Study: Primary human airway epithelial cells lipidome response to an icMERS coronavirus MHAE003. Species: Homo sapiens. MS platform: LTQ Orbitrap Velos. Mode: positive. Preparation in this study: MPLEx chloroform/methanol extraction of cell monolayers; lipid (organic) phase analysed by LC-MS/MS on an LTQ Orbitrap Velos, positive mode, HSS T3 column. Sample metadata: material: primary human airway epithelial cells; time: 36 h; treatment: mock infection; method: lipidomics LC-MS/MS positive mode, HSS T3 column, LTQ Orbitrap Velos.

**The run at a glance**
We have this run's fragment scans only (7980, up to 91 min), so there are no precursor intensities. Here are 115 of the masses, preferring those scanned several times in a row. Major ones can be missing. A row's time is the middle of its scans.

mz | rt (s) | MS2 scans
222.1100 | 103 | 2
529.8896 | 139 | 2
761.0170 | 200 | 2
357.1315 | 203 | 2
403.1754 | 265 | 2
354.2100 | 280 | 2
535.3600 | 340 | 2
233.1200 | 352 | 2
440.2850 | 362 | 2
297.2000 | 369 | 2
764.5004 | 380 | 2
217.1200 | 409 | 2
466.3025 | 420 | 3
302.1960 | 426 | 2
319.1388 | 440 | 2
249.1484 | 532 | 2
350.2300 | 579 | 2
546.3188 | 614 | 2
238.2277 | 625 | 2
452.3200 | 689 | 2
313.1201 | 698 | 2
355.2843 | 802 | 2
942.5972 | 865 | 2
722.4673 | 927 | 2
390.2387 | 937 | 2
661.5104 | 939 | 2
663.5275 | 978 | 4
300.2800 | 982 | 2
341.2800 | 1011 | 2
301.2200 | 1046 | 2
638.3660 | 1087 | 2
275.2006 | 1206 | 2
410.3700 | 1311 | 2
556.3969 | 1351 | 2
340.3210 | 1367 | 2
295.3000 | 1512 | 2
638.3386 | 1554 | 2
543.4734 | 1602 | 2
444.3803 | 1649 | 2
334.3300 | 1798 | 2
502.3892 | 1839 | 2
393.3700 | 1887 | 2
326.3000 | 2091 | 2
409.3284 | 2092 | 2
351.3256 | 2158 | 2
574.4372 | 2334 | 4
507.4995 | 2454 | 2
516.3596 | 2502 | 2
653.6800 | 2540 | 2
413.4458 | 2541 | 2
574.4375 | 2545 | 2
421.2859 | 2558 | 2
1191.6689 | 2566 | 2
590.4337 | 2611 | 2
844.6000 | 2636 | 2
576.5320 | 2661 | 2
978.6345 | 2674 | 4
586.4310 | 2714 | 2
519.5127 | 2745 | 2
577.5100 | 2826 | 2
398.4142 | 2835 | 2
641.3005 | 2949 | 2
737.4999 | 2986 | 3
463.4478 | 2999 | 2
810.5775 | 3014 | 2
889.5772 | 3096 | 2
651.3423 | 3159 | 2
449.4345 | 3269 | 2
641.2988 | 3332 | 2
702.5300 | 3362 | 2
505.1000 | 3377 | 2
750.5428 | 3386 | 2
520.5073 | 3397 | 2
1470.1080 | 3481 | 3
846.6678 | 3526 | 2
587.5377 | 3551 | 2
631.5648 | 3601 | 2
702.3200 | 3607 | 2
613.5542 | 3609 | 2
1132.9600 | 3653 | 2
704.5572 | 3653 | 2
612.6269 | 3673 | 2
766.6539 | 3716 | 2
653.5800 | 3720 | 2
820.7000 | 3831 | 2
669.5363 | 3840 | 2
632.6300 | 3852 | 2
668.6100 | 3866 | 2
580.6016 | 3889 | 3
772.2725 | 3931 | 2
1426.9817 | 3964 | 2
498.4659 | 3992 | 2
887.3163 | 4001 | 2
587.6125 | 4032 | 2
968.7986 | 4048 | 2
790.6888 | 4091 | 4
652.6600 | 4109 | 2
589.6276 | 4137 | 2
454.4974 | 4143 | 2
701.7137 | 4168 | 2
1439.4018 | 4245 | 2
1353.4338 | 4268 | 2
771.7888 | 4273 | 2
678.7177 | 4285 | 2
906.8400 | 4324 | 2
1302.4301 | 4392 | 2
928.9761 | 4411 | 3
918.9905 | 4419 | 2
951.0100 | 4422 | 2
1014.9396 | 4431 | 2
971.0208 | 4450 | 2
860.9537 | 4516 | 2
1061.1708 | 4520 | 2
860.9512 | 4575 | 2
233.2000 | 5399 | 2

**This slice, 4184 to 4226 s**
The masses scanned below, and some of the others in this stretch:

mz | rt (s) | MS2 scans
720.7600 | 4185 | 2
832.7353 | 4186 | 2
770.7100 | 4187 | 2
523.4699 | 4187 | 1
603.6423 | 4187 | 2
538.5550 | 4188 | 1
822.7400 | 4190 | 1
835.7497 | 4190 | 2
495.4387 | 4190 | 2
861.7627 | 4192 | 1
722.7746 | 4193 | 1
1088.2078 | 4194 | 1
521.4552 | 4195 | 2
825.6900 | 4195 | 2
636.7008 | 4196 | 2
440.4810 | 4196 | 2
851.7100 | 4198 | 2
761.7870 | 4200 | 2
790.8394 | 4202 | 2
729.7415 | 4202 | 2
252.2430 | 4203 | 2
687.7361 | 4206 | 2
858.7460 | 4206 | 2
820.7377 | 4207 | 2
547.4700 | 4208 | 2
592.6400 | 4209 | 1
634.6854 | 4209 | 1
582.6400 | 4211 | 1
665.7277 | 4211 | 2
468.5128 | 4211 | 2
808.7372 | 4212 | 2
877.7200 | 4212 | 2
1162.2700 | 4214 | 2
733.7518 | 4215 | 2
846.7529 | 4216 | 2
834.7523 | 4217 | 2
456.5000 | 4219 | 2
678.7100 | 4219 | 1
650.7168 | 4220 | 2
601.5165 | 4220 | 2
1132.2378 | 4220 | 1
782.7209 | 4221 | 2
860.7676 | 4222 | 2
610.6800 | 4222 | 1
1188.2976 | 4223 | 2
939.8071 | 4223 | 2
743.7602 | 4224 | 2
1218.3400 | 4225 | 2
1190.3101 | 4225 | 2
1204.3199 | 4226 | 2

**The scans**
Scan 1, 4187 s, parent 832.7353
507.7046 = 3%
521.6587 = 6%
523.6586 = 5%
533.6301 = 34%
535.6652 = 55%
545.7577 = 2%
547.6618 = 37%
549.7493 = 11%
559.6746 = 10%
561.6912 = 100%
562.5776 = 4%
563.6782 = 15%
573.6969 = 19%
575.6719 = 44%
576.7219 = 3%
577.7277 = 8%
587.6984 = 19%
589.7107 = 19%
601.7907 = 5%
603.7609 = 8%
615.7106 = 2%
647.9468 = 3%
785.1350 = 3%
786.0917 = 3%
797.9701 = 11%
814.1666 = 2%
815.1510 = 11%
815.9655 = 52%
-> The ion is C52H98NO6+. This scan alone may not settle the call.

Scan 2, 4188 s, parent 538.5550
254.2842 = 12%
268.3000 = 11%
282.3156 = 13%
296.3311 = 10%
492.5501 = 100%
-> C35H72NO2+; most likely C35H71NO2 as [M+H]+. No structure assigned.
Peak assignments: 254.2842 C17H36N+; 268.3000 C18H38N+; 282.3156 C19H40N+; 296.3311 C20H42N+; 492.5501 C34H70N+ (loss of CH2O2)
Structure candidates for C35H71NO2 [M+H]+, most likely first: CCCCCCCCCCCCCCCCCC(NCCCCCCCCCCCCCCCC)C(=O)O (in silico) (0.05); CCCCCCCCCCCCCCCCCCNC(CCCCCCCCCCCCCCC)C(=O)O (in silico) (0.04); CCCCCCCCCCCCCCCCCCC(NCCCCCCCCCCCCCCC)C(=O)O (in silico) (0.03); none of these (0.88)

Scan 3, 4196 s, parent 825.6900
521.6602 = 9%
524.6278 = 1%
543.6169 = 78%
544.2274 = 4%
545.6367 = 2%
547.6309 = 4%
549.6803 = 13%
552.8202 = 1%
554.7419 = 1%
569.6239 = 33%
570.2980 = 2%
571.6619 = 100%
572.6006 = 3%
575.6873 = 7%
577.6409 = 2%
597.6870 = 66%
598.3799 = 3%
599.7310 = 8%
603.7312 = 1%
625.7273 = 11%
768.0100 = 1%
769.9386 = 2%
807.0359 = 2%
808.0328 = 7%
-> The ion is C51H94NaO6+. This scan alone may not settle the call.

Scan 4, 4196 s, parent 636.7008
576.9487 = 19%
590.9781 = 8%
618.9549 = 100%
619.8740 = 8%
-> Ion formula probably C43H90NO+.

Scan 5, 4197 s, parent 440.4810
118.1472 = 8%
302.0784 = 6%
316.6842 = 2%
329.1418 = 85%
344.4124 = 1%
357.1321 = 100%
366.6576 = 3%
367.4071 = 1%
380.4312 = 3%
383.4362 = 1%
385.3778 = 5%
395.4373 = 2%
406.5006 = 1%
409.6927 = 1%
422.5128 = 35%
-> Ion formula probably C29H62NO+. This scan alone may not settle the call. Much of the strong signal is not assigned to this ion.

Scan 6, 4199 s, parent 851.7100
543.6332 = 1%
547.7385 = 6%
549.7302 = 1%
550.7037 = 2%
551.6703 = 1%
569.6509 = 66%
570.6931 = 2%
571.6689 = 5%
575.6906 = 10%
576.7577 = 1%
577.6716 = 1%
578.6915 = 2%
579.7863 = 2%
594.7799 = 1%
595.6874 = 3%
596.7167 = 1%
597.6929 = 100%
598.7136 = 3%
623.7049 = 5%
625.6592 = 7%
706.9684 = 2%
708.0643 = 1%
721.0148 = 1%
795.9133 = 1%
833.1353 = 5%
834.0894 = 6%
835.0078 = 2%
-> The ion is C53H96NaO6+. This scan alone may not settle the call.

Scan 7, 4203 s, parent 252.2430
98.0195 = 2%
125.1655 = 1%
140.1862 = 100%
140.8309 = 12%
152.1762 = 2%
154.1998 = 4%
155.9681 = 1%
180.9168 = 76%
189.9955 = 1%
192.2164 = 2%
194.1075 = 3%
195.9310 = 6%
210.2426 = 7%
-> The ion is C15H30N3+. This scan alone may not settle the call. Much of the strong signal is not assigned to this ion.

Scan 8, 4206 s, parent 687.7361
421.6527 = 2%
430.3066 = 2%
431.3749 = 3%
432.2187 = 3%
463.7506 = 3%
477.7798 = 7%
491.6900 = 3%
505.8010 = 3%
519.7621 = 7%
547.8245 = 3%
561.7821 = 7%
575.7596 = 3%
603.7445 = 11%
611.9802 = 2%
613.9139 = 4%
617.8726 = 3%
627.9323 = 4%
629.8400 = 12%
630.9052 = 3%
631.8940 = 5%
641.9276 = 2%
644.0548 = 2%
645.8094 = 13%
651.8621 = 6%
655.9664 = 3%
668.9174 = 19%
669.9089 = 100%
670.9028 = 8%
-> Reads as inorganic or metal-containing ion.

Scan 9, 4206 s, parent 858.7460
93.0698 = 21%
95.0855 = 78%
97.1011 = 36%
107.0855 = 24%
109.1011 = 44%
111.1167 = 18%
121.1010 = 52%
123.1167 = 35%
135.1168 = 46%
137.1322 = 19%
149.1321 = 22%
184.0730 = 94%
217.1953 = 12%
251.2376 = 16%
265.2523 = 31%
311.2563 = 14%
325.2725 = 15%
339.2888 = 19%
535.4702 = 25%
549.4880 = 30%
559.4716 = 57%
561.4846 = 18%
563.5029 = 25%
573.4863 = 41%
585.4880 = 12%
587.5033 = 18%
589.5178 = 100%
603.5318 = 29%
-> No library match. No confident formula. Fragments with one fitting formula: 149.1321 C11H17+, 137.1322 C10H17+, 135.1168 C10H15+, 123.1167 C9H15+, 121.1010 C9H13+, 111.1167 C8H15+, 109.1011 C8H13+, 107.0855 C8H11+, 97.1011 C7H13+, 95.0855 C7H11+, 93.0698 C7H9+.

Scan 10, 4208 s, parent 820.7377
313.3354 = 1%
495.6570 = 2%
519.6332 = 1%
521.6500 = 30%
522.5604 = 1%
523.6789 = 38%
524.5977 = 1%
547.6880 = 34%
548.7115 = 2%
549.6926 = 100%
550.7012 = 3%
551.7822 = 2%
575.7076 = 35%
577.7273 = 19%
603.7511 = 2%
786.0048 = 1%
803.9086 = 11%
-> The ion is C51H98NO6+. This scan alone may not settle the call.

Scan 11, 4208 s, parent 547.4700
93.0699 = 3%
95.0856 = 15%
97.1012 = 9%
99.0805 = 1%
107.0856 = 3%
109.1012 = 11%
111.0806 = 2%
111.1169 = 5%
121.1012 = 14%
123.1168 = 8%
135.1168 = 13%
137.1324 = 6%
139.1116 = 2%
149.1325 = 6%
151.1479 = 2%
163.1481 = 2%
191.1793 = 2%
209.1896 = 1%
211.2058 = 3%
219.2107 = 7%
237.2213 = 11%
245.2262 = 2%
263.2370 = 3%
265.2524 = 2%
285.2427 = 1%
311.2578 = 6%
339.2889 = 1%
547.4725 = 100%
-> The ion is C35H63O4+.
Peak assignments: 93.0699 C7H9+; 95.0856 C7H11+; 97.1012 C7H13+; 99.0805 C6H11O+; 107.0856 C8H11+; 109.1012 C8H13+; 111.0806 C7H11O+; 111.1169 C8H15+; 121.1012 C9H13+; 123.1168 C9H15+; 135.1168 C10H15+; 137.1324 C10H17+; 139.1116 C9H15O+; 149.1325 C11H17+; 151.1479 C11H19+; 163.1481 C12H19+; 191.1793 C14H23+; 209.1896 C14H25O+; 211.2058 C14H27O+; 219.2107 C16H27+; 237.2213 C16H29O+; 245.2262 C18H29+; 263.2370 C18H31O+; 265.2524 C18H33O+; 285.2427 C17H33O3+; 311.2578 C19H35O3+; 339.2889 C21H39O3+; 547.4725 C35H63O4+ precursor

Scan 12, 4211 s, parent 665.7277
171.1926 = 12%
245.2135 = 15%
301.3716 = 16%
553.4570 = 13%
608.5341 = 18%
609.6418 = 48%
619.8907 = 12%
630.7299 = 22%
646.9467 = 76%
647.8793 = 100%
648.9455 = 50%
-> Reads as inorganic or metal-containing ion.

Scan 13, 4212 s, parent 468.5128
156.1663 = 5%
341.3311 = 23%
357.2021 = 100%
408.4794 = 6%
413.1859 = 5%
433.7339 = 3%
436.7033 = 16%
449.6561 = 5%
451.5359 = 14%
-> The ion is C31H66NO+. This scan alone may not settle the call.

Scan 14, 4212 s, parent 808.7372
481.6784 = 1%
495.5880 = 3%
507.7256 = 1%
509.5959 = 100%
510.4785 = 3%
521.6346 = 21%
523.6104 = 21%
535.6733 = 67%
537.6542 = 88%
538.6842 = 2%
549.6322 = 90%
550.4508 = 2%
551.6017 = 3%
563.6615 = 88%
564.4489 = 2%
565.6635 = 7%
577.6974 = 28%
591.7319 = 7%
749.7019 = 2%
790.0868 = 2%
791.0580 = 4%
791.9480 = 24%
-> Ion formula probably C50H98NO6+.

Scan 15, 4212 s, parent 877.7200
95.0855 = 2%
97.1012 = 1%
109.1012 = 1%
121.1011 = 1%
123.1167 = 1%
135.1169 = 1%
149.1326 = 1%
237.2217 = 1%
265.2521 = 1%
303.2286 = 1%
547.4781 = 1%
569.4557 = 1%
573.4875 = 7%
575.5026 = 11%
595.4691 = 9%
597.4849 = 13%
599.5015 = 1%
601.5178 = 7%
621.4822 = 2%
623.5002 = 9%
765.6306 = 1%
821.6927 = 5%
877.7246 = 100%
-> C55H98NaO6+; most likely C55H98O6 as [M+Na]+. No structure assigned.
Peak assignments: 95.0855 C7H11+; 97.1012 C7H13+; 109.1012 C8H13+; 121.1011 C9H13+; 123.1167 C9H15+; 135.1169 C10H15+; 149.1326 C11H17+; 237.2217 C16H29O+; 265.2521 C18H33O+; 303.2286 C18H32NaO2+; 621.4822 C39H66NaO4+; 877.7246 C55H98NaO6+ precursor

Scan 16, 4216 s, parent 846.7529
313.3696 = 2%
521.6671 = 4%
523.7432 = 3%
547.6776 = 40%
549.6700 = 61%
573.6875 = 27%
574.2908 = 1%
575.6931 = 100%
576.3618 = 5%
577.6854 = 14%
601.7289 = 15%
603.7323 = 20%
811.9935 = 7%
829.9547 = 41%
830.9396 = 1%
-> The ion is C53H100NO6+. This scan alone may not settle the call.

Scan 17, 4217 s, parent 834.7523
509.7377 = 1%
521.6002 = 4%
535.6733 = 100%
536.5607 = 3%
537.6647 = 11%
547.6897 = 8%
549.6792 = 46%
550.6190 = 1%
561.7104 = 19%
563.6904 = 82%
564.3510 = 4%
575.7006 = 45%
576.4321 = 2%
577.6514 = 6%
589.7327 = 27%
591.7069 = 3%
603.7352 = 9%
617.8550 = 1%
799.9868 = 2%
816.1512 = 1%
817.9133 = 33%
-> Ion formula probably C52H100NO6+.

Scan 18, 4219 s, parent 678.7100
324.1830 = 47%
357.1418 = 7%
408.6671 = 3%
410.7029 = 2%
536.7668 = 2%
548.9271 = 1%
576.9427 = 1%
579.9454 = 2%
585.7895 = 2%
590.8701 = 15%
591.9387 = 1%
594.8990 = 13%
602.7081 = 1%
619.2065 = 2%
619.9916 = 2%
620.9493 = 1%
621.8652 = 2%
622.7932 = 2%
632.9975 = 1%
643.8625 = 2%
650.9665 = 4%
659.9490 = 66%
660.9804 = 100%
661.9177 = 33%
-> Reads as inorganic or metal-containing ion.

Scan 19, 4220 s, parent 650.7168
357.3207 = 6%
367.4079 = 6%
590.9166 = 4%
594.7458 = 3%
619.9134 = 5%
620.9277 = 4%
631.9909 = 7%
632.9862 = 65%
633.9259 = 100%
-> Reads as inorganic or metal-containing ion.

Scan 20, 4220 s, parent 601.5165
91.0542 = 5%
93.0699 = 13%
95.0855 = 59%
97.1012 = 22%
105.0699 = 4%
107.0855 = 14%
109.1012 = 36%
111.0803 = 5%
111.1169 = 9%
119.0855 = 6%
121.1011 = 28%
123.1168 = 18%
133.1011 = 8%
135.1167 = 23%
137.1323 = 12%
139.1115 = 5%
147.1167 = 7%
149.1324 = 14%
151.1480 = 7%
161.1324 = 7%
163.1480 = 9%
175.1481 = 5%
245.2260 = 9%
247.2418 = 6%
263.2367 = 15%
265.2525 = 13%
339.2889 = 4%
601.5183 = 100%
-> C39H69O4+; most likely C39H70O5 as [M+H-H2O]+. No structure assigned.
Peak assignments: 91.0542 C7H7+; 93.0699 C7H9+; 95.0855 C7H11+; 97.1012 C7H13+; 105.0699 C8H9+; 107.0855 C8H11+; 109.1012 C8H13+; 111.0803 C7H11O+; 111.1169 C8H15+; 119.0855 C9H11+; 121.1011 C9H13+; 123.1168 C9H15+; 133.1011 C10H13+; 135.1167 C10H15+; 137.1323 C10H17+; 139.1115 C9H15O+; 147.1167 C11H15+; 149.1324 C11H17+; 151.1480 C11H19+; 161.1324 C12H17+; 163.1480 C12H19+; 175.1481 C13H19+; 245.2260 C18H29+; 247.2418 C18H31+; 263.2367 C18H31O+; 265.2525 C18H33O+; 339.2889 C21H39O3+; 601.5183 C39H69O4+ precursor

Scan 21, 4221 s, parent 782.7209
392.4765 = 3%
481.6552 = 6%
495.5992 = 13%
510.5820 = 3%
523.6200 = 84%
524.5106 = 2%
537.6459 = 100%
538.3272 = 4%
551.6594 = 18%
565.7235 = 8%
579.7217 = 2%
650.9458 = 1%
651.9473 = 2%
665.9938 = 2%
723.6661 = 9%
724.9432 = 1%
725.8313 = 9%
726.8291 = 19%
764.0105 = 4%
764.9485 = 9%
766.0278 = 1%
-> The ion is C48H96NO6+. This scan alone may not settle the call.

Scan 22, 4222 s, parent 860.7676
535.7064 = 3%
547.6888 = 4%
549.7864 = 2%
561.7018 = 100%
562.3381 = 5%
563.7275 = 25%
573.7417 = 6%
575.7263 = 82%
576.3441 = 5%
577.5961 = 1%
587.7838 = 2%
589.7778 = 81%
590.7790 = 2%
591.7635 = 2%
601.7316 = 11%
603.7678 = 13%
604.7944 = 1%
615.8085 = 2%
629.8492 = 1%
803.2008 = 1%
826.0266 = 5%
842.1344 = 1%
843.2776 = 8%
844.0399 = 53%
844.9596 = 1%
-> The ion is C54H102NO6+. This scan alone may not settle the call.

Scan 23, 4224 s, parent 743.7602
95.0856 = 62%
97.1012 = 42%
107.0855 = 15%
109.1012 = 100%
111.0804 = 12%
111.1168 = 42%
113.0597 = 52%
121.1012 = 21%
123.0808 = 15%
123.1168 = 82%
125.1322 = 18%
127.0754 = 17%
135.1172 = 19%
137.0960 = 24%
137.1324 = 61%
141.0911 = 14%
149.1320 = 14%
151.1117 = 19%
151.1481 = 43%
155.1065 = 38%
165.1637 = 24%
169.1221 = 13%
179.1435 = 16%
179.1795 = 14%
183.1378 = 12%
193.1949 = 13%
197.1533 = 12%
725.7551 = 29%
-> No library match. Ranked ion formulas (unconfirmed): C51H99O2+, score 0.73. Top candidate: [M+H]+ of C51H98O2. Under C51H99O2+: fragment formulas: 725.7551 C51H97O+, 197.1533 C12H21O2+, 193.1949 C14H25+, 183.1378 C11H19O2+, 179.1795 C13H23+, 179.1435 C12H19O+, 169.1221 C10H17O2+, 165.1637 C12H21+, 155.1065 C9H15O2+, 151.1481 C11H19+, 151.1117 C10H15O+, 149.1320 C11H17+, 141.0911 C8H13O2+, 137.1324 C10H17+, 137.0960 C9H13O+, 135.1172 C10H15+, 127.0754 C7H11O2+, 125.1322 C9H17+, 123.1168 C9H15+, 123.0808 C8H11O+, 121.1012 C9H13+, 113.0597 C6H9O2+, 111.1168 C8H15+, 111.0804 C7H11O+, 109.1012 C8H13+, 107.0855 C8H11+, 97.1012 C7H13+, 95.0856 C7H11+.

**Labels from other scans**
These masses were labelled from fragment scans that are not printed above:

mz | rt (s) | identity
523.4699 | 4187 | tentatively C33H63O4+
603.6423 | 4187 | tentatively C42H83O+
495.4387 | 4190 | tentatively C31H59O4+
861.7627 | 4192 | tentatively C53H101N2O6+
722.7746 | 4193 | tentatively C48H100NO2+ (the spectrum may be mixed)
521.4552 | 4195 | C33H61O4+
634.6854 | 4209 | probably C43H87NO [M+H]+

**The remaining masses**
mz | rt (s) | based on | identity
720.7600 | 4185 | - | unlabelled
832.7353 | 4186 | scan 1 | probably C52H98NO6+
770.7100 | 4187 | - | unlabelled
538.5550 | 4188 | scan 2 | probably C35H71NO2 [M+H]+
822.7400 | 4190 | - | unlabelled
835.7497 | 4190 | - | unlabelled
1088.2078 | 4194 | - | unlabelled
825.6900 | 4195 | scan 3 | probably C51H94NaO6+
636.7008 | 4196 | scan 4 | tentatively C43H90NO+
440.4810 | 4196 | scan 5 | tentatively C29H62NO+ (the spectrum may be mixed)
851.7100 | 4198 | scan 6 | probably C53H96NaO6+
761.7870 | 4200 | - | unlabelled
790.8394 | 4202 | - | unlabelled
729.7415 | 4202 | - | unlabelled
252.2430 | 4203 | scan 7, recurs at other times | probably C15H30N3+ (the spectrum may be mixed) (perhaps background, or a peak's tail)
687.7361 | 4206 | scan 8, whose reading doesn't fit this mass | unlabelled
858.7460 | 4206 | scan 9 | unlabelled
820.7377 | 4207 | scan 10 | probably C51H98NO6+
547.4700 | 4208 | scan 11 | C35H63O4+
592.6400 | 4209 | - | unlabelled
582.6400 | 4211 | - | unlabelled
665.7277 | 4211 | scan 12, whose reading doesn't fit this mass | unlabelled
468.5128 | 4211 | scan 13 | probably C31H66NO+
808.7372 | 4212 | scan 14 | tentatively C50H98NO6+
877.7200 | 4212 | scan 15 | probably C55H98O6 [M+Na]+
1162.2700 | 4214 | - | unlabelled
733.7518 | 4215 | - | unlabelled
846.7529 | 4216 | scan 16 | probably C53H100NO6+
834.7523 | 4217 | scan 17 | tentatively C52H100NO6+
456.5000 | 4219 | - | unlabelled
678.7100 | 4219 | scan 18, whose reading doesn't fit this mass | unlabelled
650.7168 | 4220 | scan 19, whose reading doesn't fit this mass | unlabelled
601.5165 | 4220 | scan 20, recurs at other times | probably C39H70O5 [M+H-H2O]+ (perhaps background, or a peak's tail)
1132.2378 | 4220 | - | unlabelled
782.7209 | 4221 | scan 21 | probably C48H96NO6+
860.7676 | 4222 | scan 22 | probably C54H102NO6+
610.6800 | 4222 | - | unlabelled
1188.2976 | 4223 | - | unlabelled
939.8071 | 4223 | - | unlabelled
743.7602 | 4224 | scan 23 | unlabelled
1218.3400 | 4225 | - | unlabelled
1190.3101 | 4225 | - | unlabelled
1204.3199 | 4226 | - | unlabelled